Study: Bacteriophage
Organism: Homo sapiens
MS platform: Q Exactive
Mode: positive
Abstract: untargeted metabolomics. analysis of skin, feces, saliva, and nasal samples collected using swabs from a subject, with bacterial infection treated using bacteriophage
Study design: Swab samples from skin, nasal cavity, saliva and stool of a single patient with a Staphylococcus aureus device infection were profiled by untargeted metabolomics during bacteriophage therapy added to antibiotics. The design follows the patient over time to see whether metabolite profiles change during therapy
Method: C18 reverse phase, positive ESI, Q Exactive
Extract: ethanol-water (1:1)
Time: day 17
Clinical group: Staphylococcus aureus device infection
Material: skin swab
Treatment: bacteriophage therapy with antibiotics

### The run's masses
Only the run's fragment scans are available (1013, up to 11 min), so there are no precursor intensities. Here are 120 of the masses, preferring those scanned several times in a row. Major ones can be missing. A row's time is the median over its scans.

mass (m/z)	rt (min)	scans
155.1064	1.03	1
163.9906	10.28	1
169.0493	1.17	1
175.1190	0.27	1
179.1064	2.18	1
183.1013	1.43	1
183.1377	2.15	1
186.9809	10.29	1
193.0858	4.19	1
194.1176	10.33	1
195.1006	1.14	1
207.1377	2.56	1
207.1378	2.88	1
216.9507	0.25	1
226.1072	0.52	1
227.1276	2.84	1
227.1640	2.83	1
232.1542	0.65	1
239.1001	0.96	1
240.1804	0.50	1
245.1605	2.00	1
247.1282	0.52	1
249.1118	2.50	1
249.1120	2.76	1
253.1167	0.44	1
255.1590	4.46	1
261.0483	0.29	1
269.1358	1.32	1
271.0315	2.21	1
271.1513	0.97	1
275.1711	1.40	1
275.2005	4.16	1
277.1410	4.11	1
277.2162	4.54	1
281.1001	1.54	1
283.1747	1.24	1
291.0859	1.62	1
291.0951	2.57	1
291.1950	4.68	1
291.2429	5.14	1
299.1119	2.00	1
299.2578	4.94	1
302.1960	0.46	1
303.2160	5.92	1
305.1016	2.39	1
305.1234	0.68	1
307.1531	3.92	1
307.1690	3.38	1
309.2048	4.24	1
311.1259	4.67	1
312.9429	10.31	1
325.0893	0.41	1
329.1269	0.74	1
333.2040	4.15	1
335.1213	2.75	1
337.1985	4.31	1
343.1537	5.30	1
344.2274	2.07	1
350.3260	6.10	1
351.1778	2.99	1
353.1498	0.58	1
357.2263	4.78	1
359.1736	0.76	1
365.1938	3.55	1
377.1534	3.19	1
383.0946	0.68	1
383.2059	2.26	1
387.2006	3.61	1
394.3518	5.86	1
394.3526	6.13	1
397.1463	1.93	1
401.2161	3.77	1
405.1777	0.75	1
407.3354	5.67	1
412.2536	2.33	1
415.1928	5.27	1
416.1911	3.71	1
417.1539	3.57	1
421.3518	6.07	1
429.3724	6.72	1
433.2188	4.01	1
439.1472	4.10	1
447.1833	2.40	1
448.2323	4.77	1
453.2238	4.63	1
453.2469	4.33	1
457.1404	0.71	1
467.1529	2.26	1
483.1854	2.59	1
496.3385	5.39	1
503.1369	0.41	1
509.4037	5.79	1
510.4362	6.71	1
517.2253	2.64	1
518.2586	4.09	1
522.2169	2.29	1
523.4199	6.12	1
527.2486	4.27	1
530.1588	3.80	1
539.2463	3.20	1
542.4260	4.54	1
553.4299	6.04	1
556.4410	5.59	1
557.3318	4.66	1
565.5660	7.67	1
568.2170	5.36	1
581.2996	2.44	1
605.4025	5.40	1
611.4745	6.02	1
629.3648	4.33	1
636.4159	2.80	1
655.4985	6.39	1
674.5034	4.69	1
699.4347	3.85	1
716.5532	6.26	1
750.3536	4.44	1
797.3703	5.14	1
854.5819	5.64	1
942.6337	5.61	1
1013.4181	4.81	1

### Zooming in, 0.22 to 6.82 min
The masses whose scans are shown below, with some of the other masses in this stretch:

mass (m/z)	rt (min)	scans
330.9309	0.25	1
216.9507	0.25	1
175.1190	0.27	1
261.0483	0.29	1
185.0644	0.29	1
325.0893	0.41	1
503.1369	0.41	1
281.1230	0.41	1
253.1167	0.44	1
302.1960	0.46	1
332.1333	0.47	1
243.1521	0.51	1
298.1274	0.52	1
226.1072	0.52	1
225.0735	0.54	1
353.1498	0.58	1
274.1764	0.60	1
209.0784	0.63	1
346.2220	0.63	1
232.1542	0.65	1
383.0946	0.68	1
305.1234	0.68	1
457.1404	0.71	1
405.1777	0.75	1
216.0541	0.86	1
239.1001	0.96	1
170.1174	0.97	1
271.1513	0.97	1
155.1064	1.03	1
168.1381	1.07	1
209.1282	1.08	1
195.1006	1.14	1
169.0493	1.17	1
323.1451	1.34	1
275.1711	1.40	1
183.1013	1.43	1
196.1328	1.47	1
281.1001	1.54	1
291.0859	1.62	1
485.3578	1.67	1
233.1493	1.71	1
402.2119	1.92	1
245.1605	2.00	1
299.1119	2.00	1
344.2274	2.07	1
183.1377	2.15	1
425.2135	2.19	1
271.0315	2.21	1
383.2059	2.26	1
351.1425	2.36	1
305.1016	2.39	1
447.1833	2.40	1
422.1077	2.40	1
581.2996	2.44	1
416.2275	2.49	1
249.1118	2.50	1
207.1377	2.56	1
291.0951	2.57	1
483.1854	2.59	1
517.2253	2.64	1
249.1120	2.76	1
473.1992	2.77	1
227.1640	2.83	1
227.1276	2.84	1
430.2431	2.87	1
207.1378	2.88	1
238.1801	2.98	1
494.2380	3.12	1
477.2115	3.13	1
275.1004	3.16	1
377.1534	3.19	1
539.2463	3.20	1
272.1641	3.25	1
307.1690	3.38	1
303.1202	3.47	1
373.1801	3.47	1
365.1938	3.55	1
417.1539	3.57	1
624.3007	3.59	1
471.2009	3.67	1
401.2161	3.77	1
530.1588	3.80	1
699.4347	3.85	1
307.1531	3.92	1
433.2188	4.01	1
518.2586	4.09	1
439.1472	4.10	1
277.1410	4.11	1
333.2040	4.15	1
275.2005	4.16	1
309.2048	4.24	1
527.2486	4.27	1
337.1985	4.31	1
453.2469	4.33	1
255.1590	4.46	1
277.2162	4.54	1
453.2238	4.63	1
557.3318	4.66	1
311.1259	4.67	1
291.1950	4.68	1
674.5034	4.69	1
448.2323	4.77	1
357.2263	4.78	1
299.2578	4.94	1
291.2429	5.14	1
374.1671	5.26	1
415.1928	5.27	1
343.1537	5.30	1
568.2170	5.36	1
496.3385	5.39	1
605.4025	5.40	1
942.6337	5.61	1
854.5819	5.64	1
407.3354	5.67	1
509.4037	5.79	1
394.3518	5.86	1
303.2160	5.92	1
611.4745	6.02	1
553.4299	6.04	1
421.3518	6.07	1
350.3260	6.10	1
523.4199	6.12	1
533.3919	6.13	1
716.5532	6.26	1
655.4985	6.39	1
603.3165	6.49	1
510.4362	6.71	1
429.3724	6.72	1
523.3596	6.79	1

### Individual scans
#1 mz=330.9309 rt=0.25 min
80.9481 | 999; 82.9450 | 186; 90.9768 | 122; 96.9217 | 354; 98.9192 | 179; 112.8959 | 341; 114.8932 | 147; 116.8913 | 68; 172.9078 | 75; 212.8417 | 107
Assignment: Likely inorganic or metal-containing ion.

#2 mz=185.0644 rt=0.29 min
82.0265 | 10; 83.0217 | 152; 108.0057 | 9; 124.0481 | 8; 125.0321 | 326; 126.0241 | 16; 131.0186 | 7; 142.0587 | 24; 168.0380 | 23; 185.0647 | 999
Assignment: Likely formula C4H10N4O3 ([M+Na]+, ion C4H10N4NaO3+).
Chance of each structure for C4H10N4O3 [M+Na]+:
[1-(carbamoylamino)-2-hydroxyethyl]urea, NC(=O)NC(CO)NC(N)=O: 0.18
CC(O)(NC(N)=O)NC(N)=O (in silico): 0.04
other: 0.78
Assigned peaks:
125.0321 C3H6N2NaO2+ (CH4N2O lost)
142.0587 C3H9N3NaO2+ (HNCO lost)
168.0380 C4H7N3NaO3+ (NH3 lost)
185.0647 precursor

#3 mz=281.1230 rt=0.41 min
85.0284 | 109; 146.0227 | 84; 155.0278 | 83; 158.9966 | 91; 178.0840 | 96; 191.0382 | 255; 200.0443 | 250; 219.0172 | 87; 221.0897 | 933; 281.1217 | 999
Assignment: By mass alone: 85.0284 C4H5O2+. No formula scored well. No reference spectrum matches.

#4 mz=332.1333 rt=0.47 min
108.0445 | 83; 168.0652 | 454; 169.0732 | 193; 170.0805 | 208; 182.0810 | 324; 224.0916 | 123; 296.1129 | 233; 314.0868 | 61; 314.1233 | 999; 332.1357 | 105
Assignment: Likely formula C14H21NO8 ([M+H]+, ion C14H22NO8+).
Assigned peaks:
108.0445 C6H6NO+
168.0652 C8H10NO3+
169.0732 C8H11NO3+•
170.0805 C8H12NO3+
182.0810 C9H12NO3+
224.0916 C11H14NO4+
296.1129 C14H18NO6+ (2 H2O lost)
314.1233 C14H20NO7+ (H2O lost)
332.1357 precursor

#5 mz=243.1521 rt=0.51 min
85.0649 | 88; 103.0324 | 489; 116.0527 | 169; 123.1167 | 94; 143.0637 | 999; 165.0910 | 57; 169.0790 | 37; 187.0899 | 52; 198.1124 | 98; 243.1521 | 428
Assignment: Tentative composition C12H23N2OS+.
Chance of each structure for C12H22N2OS [M+H]+:
CC1(C)CC(O)CC(C)(C)N1C1=NCCS1 (in silico): 0.11
other: 0.89
Assigned peaks:
85.0649 C5H9O+
103.0324 C3H7N2S+
116.0527 C5H10NS+
123.1167 C9H15+
143.0637 C6H11N2S+
187.0899 C8H15N2OS+ (C4H8 lost)
243.1521 precursor

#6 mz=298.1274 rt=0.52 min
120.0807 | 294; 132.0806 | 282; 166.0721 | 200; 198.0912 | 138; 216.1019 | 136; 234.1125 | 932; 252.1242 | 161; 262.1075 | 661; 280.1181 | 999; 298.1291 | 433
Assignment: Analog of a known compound (O=CC(NC(Cc1ccccc1)C(=O)O)C(O)C(O)C(O)CO); mass difference -30.0106, -CH2O. Ion C14H20NO6+, neutral C14H19NO6. The scaffold is a hypothesis.
Assigned peaks:
120.0807 C8H10N+
132.0806 C9H10N+
198.0912 C13H12NO+
216.1019 C13H14NO2+
234.1125 C13H16NO3+ (CH2O2 + H2O lost)
262.1075 C14H16NO4+ (2 H2O lost)
280.1181 C14H18NO5+ (H2O lost)
298.1291 precursor

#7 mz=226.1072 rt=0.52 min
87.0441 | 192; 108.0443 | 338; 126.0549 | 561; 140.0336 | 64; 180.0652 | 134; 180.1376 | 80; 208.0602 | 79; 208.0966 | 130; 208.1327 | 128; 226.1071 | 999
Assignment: Likely formula C11H15NO4 ([M+H]+, ion C11H16NO4+).
Assigned peaks:
87.0441 C4H7O2+
108.0443 C6H6NO+
126.0549 C6H8NO2+
140.0336 C6H6NO3+ (C5H10O lost)
180.0652 C9H10NO3+ (C2H6O lost)
208.0966 C11H14NO3+ (H2O lost)
226.1071 precursor

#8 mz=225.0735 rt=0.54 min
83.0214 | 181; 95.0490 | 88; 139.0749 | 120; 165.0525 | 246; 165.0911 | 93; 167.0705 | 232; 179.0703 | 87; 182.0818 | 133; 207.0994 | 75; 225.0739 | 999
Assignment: The ion is C9H14NaO5+. This ion alone may not settle the call.
Assigned peaks:
95.0490 C6H7O+
139.0749 C8H11O2+ (CH3NaO3 lost)
165.0525 C7H10NaO3+ (C2H4O2 lost)
167.0705 C9H11O3+
225.0739 precursor

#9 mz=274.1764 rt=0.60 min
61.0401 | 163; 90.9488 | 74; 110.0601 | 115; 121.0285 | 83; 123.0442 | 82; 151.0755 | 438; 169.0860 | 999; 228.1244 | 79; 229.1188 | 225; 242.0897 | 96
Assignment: Neutral losses: C2H7N to 229.1188. By mass alone: 169.0860 C9H13O3+, 151.0755 C9H11O2+, 123.0442 C7H7O2+, 110.0601 C6H8NO+. Candidate ion formulas, none certain: C12H24N3O4+, score 0.22. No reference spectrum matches.

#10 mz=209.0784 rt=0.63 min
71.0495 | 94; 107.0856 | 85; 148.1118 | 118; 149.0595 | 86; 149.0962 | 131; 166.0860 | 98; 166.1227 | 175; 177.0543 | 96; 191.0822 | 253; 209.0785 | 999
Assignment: Tentative composition C9H14NaO4+. This scan alone may not settle the call.

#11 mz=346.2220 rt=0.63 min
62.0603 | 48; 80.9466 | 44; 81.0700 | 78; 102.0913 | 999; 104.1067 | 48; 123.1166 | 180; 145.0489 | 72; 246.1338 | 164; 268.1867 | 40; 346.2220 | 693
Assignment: The ion is C17H32NO6+.
Assigned peaks:
62.0603 C2H8NO+
81.0700 C6H9+
102.0913 C5H12NO+
104.1067 C5H14NO+
123.1166 C9H15+
145.0489 C6H9O4+
246.1338 C11H20NO5+
346.2220 precursor

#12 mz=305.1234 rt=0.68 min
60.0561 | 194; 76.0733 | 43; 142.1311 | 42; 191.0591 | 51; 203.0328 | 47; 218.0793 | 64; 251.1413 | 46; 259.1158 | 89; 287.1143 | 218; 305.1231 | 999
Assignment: Tentative composition C14H17N4O4+. This scan alone may not settle the call.
Assigned peaks:
218.0793 C10H10N4O2+•
287.1143 C14H15N4O3+ (H2O lost)
305.1231 precursor

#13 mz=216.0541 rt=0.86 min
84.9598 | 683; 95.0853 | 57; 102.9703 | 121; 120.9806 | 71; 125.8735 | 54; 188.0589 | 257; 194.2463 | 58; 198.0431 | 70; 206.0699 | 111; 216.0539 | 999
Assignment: Reads as calcium adduct ion (CaC7H14NO4+).

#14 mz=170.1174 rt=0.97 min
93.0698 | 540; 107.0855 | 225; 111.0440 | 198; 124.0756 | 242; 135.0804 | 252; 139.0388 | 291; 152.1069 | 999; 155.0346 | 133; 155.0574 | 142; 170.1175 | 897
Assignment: Likely formula C9H15NO2 ([M+H]+, ion C9H16NO2+).
Chance of each structure for C9H15NO2 [M+H]+:
1-(aminomethyl)-5-methyl-8-oxabicyclo[3.2.1]octan-3-one, CC12CCC(CN)(CC(=O)C1)O2: 0.08
NCC1(CC(=O)O)CC=CCC1 (in silico): 0.06
other: 0.86
Assigned peaks:
93.0698 C7H9+ (C2H7NO2 lost)
107.0855 C8H11+ (CH5NO2 lost)
111.0440 C6H7O2+ (C3H9N lost)
124.0756 C7H10NO+ (C2H6O lost)
135.0804 C9H11O+ (H2O + NH3 lost)
152.1069 C9H14NO+ (H2O lost)
170.1175 precursor

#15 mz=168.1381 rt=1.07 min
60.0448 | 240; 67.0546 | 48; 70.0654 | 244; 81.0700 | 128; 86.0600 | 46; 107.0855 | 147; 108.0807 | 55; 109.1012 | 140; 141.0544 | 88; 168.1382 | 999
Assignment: The ion is C10H18NO+.
Assigned peaks:
60.0448 C2H6NO+
67.0546 C5H7+
70.0654 C4H8N+ (C6H10O lost)
81.0700 C6H9+ (C4H9NO lost)
86.0600 C4H8NO+ (C6H10 lost)
107.0855 C8H11+ (C2H7NO lost)
108.0807 C7H10N+ (C3H8O lost)
109.1012 C8H13+ (C2H5NO lost)
168.1382 precursor

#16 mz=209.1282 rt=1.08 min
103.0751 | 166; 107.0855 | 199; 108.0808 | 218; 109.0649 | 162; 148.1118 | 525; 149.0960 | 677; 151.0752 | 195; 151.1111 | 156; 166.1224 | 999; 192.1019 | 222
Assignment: Tentative composition C11H17N2O2+.
Assigned peaks:
103.0751 C5H11O2+
107.0855 C8H11+
108.0808 C7H10N+
109.0649 C7H9O+
148.1118 C10H14N+ (CH3NO2 lost)
149.0960 C10H13O+ (CH4N2O lost)
151.0752 C9H11O2+ (C2H6N2 lost)
151.1111 C10H15O+ (CH2N2O lost)
166.1224 C10H16NO+ (HNCO lost)
192.1019 C11H14NO2+ (NH3 lost)

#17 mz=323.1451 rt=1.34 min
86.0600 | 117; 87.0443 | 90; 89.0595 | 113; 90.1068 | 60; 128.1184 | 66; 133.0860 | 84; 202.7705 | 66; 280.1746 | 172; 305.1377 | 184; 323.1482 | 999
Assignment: Tentative composition C15H24NaO6+. This ion alone may not settle the call.

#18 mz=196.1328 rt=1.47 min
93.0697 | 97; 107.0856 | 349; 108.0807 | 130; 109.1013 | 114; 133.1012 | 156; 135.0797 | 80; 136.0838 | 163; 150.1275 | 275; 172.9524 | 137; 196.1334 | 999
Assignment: The ion is C11H18NO2+.
Assigned peaks:
93.0697 C7H9+
107.0856 C8H11+ (C3H7NO2 lost)
108.0807 C7H10N+ (C4H8O2 lost)
109.1013 C8H13+ (C3H5NO2 lost)
133.1012 C10H13+ (CH5NO2 lost)
135.0797 C9H11O+ (C2H7NO lost)
150.1275 C10H16N+ (CH2O2 lost)
196.1334 precursor

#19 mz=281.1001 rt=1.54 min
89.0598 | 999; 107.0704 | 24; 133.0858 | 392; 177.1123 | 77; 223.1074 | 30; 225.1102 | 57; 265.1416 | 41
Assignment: By mass alone: 133.0858 C6H13O3+, 89.0598 C4H9O2+. Often a marker: 133.0858 (polyethylene glycol unit), 89.0598 (polyethylene glycol unit); isomers are possible. No formula scored well. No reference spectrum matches.

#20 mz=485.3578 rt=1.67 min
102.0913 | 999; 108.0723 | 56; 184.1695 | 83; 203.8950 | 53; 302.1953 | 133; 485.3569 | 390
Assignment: Likely CC1(C)CC(OC(=O)CCC(=O)OC2CC(C)(C)N(CCO)C(C)(C)C2)CC(C)(C)N1CCO (C26H48N2O6, [M+H]+). Likely class: Piperidines.
Chance of each structure for C26H48N2O6 [M+H]+:
CC1(C)CC(OC(=O)CCC(=O)OC2CC(C)(C)N(CCO)C(C)(C)C2)CC(C)(C)N1CCO: 0.71
CCON1C(C)(C)CC(OC(=O)CCC(=O)OC2CC(C)(C)N(OCC)C(C)(C)C2)CC1(C)C: 0.04
other: 0.25
Assigned peaks:
102.0913 C5H12NO+
184.1695 C11H22NO+
302.1953 C15H28NO5+
485.3569 precursor

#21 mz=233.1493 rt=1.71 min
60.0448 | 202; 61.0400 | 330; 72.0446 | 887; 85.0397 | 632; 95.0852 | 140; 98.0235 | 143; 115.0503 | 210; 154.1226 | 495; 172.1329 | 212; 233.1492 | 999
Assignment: The ion is C10H21N2O4+.
Assigned peaks:
60.0448 C2H6NO+
72.0446 C3H6NO+
85.0397 C3H5N2O+
95.0852 C7H11+
98.0235 C4H4NO2+
115.0503 C4H7N2O2+
154.1226 C9H16NO+ (CH5NO3 lost)
172.1329 C9H18NO2+ (CH3NO2 lost)
233.1492 precursor

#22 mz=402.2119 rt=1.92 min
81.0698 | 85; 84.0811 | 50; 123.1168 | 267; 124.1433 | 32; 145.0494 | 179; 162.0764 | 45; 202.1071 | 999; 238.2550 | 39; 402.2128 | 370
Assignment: The ion is C19H32NO8+. Likely class: Carboxylic acids and derivatives.
Assigned peaks:
81.0698 C6H9+
84.0811 C5H10N+
123.1168 C9H15+
145.0494 C6H9O4+
162.0764 C6H12NO4+
202.1071 C9H16NO4+
402.2128 precursor

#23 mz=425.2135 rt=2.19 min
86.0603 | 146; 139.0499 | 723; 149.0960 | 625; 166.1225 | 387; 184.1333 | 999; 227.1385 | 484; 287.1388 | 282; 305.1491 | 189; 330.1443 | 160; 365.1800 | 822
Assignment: By mass alone: 166.1225 C10H16NO+, 149.0960 C10H13O+, 139.0499 C6H7N2O2+, 86.0603 C4H8NO+. No formula scored well. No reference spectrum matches.

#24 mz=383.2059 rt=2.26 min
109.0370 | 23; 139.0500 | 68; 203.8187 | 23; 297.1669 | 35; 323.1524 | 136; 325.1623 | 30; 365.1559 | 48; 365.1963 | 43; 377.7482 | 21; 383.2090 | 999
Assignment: Neutral losses: H2O to 365.1963. By mass alone: 139.0500 C6H7N2O2+. No formula scored well. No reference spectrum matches.

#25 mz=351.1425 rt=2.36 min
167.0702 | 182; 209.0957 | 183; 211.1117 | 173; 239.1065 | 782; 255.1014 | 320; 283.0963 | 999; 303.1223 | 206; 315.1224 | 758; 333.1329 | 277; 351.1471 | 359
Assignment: Neutral losses: H2O to 333.1329, 2 H2O to 315.1224. Candidate ion formulas, none certain: C18H23O7+, score 0.81. Top candidate: [M+H]+ of C18H22O7. Assuming C18H23O7+: assigned product ions: 333.1329 C18H21O6+, 315.1224 C18H19O5+, 303.1223 C17H19O5+, 283.0963 C17H15O4+, 255.1014 C16H15O3+, 239.1065 C16H15O2+, 211.1117 C15H15O+, 209.0957 C15H13O+, 167.0702 C9H11O3+. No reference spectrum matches.

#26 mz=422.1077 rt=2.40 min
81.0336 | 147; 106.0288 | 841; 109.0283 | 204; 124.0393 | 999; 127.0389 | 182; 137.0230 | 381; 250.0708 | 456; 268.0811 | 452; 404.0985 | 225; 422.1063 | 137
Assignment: The ion is C19H20NO10+.
Assigned peaks:
81.0336 C5H5O+
106.0288 C6H4NO+
109.0283 C6H5O2+
124.0393 C6H6NO2+
127.0389 C6H7O3+
137.0230 C7H5O3+
250.0708 C12H12NO5+
268.0811 C12H14NO6+
404.0985 C19H18NO9+ (H2O lost)
422.1063 precursor

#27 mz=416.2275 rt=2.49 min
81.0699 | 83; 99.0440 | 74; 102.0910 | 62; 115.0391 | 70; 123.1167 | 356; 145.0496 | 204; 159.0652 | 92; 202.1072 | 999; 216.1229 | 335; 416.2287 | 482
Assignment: Likely formula C20H33NO8 ([M+H]+, ion C20H34NO8+).
Assigned peaks:
81.0699 C6H9+
99.0440 C5H7O2+
102.0910 C5H12NO+
115.0391 C5H7O3+
123.1167 C9H15+
145.0496 C6H9O4+
159.0652 C7H11O4+
202.1072 C9H16NO4+
216.1229 C10H18NO4+
416.2287 precursor

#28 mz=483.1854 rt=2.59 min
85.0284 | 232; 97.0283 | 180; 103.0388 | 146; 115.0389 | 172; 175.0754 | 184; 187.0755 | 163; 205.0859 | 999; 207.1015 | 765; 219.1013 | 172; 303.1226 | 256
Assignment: Tentative composition C23H31O11+. This ion alone may not settle the call.
Assigned peaks:
85.0284 C4H5O2+
97.0283 C5H5O2+
103.0388 C4H7O3+
115.0389 C5H7O3+
175.0754 C11H11O2+
187.0755 C12H11O2+
205.0859 C12H13O3+
207.1015 C12H15O3+
219.1013 C13H15O3+
303.1226 C17H19O5+

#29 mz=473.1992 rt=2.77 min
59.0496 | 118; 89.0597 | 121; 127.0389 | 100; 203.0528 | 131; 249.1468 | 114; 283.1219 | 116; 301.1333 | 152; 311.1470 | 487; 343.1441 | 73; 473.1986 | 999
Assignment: Likely formula C20H34O11 ([M+Na]+, ion C20H34NaO11+).
Assigned peaks:
59.0496 C3H7O+
89.0597 C4H9O2+
127.0389 C6H7O3+
203.0528 C6H12NaO6+
249.1468 C13H22NaO3+
311.1470 C14H24NaO6+
473.1986 precursor

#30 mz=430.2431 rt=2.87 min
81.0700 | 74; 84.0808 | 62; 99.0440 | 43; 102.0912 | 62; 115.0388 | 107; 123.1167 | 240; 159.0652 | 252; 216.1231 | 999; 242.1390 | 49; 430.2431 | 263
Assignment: The ion is C21H36NO8+. Likely class: Carboxylic acids and derivatives.
Assigned peaks:
81.0700 C6H9+
84.0808 C5H10N+
99.0440 C5H7O2+
102.0912 C5H12NO+
115.0388 C5H7O3+
123.1167 C9H15+
159.0652 C7H11O4+
216.1231 C10H18NO4+
242.1390 C12H20NO4+
430.2431 precursor

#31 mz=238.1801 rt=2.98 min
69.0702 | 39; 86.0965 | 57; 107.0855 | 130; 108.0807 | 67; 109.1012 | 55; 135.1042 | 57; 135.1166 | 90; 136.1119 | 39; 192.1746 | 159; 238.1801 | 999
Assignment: Likely formula C14H23NO2 ([M+H]+, ion C14H24NO2+).
Assigned peaks:
69.0702 C5H9+
86.0965 C5H12N+
107.0855 C8H11+
108.0807 C7H10N+
109.1012 C8H13+
135.1042 C9H13N+•
135.1166 C10H15+
136.1119 C9H14N+
192.1746 C13H22N+ (CH2O2 lost)
238.1801 precursor

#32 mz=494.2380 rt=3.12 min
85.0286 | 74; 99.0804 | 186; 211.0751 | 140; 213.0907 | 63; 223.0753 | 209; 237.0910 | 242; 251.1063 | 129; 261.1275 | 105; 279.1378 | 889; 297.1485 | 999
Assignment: [M+NH4]+ of C25H32O9; a weak lead is OCC1OC(OC2CCc3ccc(O)c(c3)-c3cc(ccc3O)CCC(O)C2)C(O)C(O)C1O or something close to it.
Chance of each structure for C25H32O9 [M+NH4]+:
OCC1OC(OC2CCc3ccc(O)c(c3)-c3cc(ccc3O)CCC(O)C2)C(O)C(O)C1O: 0.26
other: 0.74
Assigned peaks:
85.0286 C4H5O2+
99.0804 C6H11O+
211.0751 C14H11O2+
213.0907 C14H13O2+
223.0753 C15H11O2+
237.0910 C16H13O2+
251.1063 C17H15O2+
261.1275 C19H17O+
297.1485 C19H21O3+

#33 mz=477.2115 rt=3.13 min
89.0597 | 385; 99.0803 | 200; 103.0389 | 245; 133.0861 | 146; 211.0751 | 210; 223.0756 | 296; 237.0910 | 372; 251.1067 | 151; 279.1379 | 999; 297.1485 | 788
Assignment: Elutes with scan 32, and the two masses fit one molecule, C25H32O9, as [M+NH4]+ there and [M+H]+ here. That would make the ion C25H33O9+.
Assigned peaks:
89.0597 C4H9O2+
99.0803 C6H11O+
103.0389 C4H7O3+
133.0861 C6H13O3+
211.0751 C14H11O2+
223.0756 C15H11O2+
237.0910 C16H13O2+
251.1067 C17H15O2+
279.1379 C19H19O2+
297.1485 C19H21O3+

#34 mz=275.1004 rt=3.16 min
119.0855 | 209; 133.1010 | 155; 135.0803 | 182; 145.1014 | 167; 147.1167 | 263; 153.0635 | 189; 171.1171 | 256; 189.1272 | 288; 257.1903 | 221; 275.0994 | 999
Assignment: By mass alone: 135.0803 C9H11O+, 119.0855 C9H11+. No formula scored well. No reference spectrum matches.

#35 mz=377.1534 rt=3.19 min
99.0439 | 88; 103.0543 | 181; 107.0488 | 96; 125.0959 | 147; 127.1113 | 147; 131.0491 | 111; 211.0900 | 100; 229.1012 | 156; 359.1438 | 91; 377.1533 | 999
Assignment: Formula only (level 4): ion C27H21O2+; adduct uncertain.
Assigned peaks:
99.0439 C5H7O2+
103.0543 C8H7+
107.0488 C7H7O+
131.0491 C9H7O+
229.1012 C18H13+
359.1438 C27H19O+ (H2O lost)
377.1533 precursor

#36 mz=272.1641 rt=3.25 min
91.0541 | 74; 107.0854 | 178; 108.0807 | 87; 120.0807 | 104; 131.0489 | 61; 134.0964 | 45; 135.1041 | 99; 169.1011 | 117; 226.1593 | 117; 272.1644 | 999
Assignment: Likely formula C17H21NO2 ([M+H]+, ion C17H22NO2+).
Assigned peaks:
91.0541 C7H7+
107.0854 C8H11+
108.0807 C7H10N+
120.0807 C8H10N+
131.0489 C9H7O+
134.0964 C9H12N+
135.1041 C9H13N+•
169.1011 C13H13+
226.1593 C16H20N+ (CH2O2 lost)
272.1644 precursor

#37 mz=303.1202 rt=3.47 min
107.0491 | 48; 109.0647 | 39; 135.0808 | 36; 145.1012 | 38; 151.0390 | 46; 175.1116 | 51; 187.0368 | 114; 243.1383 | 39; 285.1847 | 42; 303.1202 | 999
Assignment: Likely formula C15H20O5 ([M+Na]+, ion C15H20NaO5+).
Chance of each structure for C15H20O5 [M+Na]+:
Phaseic acid, CC(C=CC1(O)C2(C)COC1(C)CC(=O)C2)=CC(=O)O: 0.17
CC12CCC(C(=CC(CC(=O)O)C(=O)O)C1=O)C2(C)C: 0.04
other: 0.79
Assigned peaks:
107.0491 C7H7O+
109.0647 C7H9O+
135.0808 C9H11O+
145.1012 C11H13+
151.0390 C8H7O3+
175.1116 C12H15O+
187.0368 C9H8NaO3+
303.1202 precursor

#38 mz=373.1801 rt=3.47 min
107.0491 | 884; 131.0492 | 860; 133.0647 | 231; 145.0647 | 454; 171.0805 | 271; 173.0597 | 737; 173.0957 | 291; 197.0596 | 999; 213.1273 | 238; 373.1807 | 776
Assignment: Level 4: C25H25O3+.
Assigned peaks:
107.0491 C7H7O+
131.0492 C9H7O+
133.0647 C9H9O+
145.0647 C10H9O+
171.0805 C12H11O+
173.0597 C11H9O2+
173.0957 C12H13O+
197.0596 C13H9O2+
213.1273 C15H17O+
373.1807 precursor

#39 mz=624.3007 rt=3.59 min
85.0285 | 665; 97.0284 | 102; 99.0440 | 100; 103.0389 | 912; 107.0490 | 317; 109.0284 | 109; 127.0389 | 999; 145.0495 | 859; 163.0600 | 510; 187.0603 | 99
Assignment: Likely formula C31H42O12 ([M+NH4]+, ion C31H46NO12+). Likely class: Saccharolipids.
Chance of each structure for C31H42O12 [M+NH4]+:
CC(O)(CC(=O)O)CC(=O)OCC1OC(OC(CCCCc2ccc(O)cc2)CCc2ccc(O)cc2)C(O)C(O)C1O (in silico): 0.15
other: 0.85
Assigned peaks:
85.0285 C4H5O2+
97.0284 C5H5O2+
99.0440 C5H7O2+
103.0389 C4H7O3+
107.0490 C7H7O+
109.0284 C6H5O2+
127.0389 C6H7O3+
145.0495 C6H9O4+
163.0600 C6H11O5+
187.0603 C8H11O5+

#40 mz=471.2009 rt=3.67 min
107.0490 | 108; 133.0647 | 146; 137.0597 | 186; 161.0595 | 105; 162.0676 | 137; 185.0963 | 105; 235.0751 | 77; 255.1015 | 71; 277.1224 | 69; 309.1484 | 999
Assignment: Tentative composition C26H31O8+.
Assigned peaks:
107.0490 C7H7O+
133.0647 C9H9O+
137.0597 C8H9O2+
161.0595 C10H9O2+
162.0676 C10H10O2+•
185.0963 C13H13O+
235.0751 C16H11O2+
255.1015 C16H15O3+
277.1224 C19H17O2+
309.1484 C20H21O3+

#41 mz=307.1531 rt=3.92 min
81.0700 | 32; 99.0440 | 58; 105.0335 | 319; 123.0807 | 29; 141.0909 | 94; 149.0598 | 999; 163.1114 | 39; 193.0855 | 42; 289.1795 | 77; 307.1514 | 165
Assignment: Tentative composition C17H23O5+. Possibly formed in the source.
Assigned peaks:
99.0440 C5H7O2+
105.0335 C7H5O+
141.0909 C8H13O2+
149.0598 C9H9O2+
193.0855 C11H13O3+
307.1514 precursor

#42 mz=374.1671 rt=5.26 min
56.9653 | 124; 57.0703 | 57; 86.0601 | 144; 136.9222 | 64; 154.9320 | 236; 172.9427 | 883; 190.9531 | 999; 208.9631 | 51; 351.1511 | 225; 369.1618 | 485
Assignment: By mass alone: 86.0601 C4H8NO+, 57.0703 C4H9+. No formula scored well. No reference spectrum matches.

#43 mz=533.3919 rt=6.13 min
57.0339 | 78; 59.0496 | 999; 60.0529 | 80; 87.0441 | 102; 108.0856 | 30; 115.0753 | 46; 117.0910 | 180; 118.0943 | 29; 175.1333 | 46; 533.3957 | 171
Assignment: By mass alone: 117.0910 C6H13O2+, 87.0441 C4H7O2+, 59.0496 C3H7O+, 57.0339 C3H5O+. No formula scored well. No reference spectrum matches.

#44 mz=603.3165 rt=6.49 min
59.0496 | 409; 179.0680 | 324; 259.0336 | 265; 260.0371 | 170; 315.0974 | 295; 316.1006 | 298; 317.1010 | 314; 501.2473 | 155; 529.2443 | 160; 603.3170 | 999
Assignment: Tentative composition C28H51NaO10P+. What was isolated is the M+2 isotope of that ion.

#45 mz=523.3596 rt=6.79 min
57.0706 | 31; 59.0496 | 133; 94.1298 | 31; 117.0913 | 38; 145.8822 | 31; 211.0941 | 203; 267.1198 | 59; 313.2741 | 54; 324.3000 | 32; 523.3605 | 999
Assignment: Tentative composition C28H52NaO7+.
Assigned peaks:
57.0706 C4H9+
59.0496 C3H7O+
117.0913 C6H13O2+
211.0941 C9H16NaO4+
267.1198 C12H20NaO5+
313.2741 C19H37O3+
523.3605 precursor

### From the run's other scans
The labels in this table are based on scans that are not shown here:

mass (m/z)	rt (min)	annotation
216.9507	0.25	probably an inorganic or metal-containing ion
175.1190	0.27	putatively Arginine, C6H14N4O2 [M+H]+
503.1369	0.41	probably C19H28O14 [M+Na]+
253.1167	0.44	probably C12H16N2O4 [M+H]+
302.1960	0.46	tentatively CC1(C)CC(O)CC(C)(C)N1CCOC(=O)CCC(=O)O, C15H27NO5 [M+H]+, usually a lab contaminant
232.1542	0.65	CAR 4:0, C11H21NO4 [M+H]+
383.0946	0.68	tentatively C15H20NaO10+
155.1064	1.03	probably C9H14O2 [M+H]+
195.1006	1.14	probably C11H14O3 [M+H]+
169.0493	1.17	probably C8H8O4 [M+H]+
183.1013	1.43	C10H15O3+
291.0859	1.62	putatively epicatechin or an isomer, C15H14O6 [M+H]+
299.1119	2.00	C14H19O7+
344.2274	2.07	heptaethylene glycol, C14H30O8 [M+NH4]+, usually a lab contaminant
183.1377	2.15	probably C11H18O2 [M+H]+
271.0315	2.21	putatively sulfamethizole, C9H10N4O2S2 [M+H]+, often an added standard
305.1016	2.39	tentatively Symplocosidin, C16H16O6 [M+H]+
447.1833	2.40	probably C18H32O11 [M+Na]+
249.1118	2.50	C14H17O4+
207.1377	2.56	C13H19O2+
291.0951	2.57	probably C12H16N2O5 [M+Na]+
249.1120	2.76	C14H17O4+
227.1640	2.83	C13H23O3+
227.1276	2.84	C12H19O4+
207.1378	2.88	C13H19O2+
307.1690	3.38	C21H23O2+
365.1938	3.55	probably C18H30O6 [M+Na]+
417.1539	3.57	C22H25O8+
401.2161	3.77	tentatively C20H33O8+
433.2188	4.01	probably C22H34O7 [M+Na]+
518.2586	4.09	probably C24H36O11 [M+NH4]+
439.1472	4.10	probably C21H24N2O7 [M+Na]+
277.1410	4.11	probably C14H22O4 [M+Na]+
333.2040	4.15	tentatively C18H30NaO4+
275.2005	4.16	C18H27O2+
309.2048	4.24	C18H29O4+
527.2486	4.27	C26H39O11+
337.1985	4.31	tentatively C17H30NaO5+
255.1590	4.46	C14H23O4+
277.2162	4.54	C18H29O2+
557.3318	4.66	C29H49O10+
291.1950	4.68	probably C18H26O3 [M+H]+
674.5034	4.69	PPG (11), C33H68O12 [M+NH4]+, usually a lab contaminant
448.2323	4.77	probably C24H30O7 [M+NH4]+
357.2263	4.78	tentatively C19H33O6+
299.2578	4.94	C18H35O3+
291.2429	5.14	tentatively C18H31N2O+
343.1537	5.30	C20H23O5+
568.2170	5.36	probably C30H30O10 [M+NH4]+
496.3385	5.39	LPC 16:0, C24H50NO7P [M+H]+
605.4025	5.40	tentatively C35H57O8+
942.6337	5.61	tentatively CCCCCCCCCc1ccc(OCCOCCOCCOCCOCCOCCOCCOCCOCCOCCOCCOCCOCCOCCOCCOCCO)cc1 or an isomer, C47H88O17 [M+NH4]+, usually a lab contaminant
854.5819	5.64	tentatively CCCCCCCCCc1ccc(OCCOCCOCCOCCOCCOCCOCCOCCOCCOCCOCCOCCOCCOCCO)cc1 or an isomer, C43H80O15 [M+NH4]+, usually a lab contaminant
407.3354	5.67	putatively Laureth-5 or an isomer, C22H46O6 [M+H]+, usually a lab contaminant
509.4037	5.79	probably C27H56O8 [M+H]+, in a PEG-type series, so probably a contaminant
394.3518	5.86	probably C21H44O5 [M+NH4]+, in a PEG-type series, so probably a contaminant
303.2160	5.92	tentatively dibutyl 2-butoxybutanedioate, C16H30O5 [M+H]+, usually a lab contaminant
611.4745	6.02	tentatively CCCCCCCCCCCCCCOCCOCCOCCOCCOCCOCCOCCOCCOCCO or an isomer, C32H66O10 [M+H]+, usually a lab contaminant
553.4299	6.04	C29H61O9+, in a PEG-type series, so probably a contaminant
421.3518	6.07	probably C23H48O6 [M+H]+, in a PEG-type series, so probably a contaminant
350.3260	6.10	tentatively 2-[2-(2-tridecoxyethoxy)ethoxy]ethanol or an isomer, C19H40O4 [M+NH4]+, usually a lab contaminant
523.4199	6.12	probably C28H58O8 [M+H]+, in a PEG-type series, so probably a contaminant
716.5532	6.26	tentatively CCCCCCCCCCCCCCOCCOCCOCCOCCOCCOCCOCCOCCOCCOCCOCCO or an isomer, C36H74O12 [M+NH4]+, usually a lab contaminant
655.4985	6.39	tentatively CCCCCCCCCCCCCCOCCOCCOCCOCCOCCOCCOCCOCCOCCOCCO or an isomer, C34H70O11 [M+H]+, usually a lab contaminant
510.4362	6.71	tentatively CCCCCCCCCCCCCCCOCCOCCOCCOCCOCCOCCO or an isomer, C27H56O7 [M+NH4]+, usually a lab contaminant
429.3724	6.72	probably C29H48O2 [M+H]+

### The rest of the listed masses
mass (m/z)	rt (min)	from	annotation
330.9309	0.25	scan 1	probably an inorganic or metal-containing ion
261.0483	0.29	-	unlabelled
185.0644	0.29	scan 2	probably C4H10N4O3 [M+Na]+
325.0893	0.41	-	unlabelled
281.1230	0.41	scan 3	unlabelled
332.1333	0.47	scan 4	probably C14H21NO8 [M+H]+
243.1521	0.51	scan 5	tentatively C12H23N2OS+
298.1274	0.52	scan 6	C14H20NO6+
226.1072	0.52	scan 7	probably C11H15NO4 [M+H]+
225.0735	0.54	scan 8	probably C9H14NaO5+
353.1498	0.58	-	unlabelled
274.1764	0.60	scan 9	unlabelled
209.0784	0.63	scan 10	tentatively C9H14NaO4+
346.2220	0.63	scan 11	C17H32NO6+
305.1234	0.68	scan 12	tentatively C14H17N4O4+
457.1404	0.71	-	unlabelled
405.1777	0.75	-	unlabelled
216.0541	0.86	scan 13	probably a calcium adduct ion
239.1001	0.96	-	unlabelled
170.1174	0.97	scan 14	probably C9H15NO2 [M+H]+
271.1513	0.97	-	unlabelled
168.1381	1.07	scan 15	C10H18NO+
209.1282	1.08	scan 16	tentatively C11H17N2O2+
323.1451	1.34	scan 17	tentatively C15H24NaO6+
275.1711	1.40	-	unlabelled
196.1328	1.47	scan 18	C11H18NO2+
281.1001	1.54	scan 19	unlabelled
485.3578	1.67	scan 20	likely CC1(C)CC(OC(=O)CCC(=O)OC2CC(C)(C)N(CCO)C(C)(C)C2)CC(C)(C)N1CCO, C26H48N2O6 [M+H]+, usually a lab contaminant
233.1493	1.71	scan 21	C10H21N2O4+
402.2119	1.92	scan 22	C19H32NO8+
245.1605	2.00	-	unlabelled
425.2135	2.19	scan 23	unlabelled
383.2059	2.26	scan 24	unlabelled
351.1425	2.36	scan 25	unlabelled
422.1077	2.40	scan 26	C19H20NO10+
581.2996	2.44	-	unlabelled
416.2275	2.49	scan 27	probably C20H33NO8 [M+H]+
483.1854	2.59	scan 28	tentatively C23H31O11+
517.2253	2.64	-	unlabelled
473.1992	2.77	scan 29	probably C20H34O11 [M+Na]+
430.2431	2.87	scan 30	C21H36NO8+
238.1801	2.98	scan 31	probably C14H23NO2 [M+H]+
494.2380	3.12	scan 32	tentatively OCC1OC(OC2CCc3ccc(O)c(c3)-c3cc(ccc3O)CCC(O)C2)C(O)C(O)C1O or an isomer, C25H32O9 [M+NH4]+
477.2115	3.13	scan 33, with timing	probably [M+H]+ of the molecule that gives 494.2380 (C25H32O9)
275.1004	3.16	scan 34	unlabelled
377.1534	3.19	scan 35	C27H21O2+
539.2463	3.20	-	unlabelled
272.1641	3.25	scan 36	probably C17H21NO2 [M+H]+
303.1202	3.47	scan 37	probably C15H20O5 [M+Na]+
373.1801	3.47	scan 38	C25H25O3+
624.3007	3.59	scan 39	probably C31H42O12 [M+NH4]+
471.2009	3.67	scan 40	tentatively C26H31O8+
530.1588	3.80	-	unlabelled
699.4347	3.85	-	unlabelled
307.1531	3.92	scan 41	tentatively C17H23O5+
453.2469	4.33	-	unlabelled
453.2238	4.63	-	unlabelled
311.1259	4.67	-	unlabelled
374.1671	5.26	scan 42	unlabelled
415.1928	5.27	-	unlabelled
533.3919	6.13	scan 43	unlabelled
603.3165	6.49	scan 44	perhaps an isotope peak of C28H51NaO10P+
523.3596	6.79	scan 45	tentatively C28H52NaO7+

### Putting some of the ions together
- At 3.12 min, 2 masses probably come from one molecule, tentatively OCC1OC(OC2CCc3ccc(O)c(c3)-c3cc(ccc3O)CCC(O)C2)C(O)C(O)C1O or an isomer (C25H32O9): 494.2380 [M+NH4]+ and 477.2115 [M+H]+.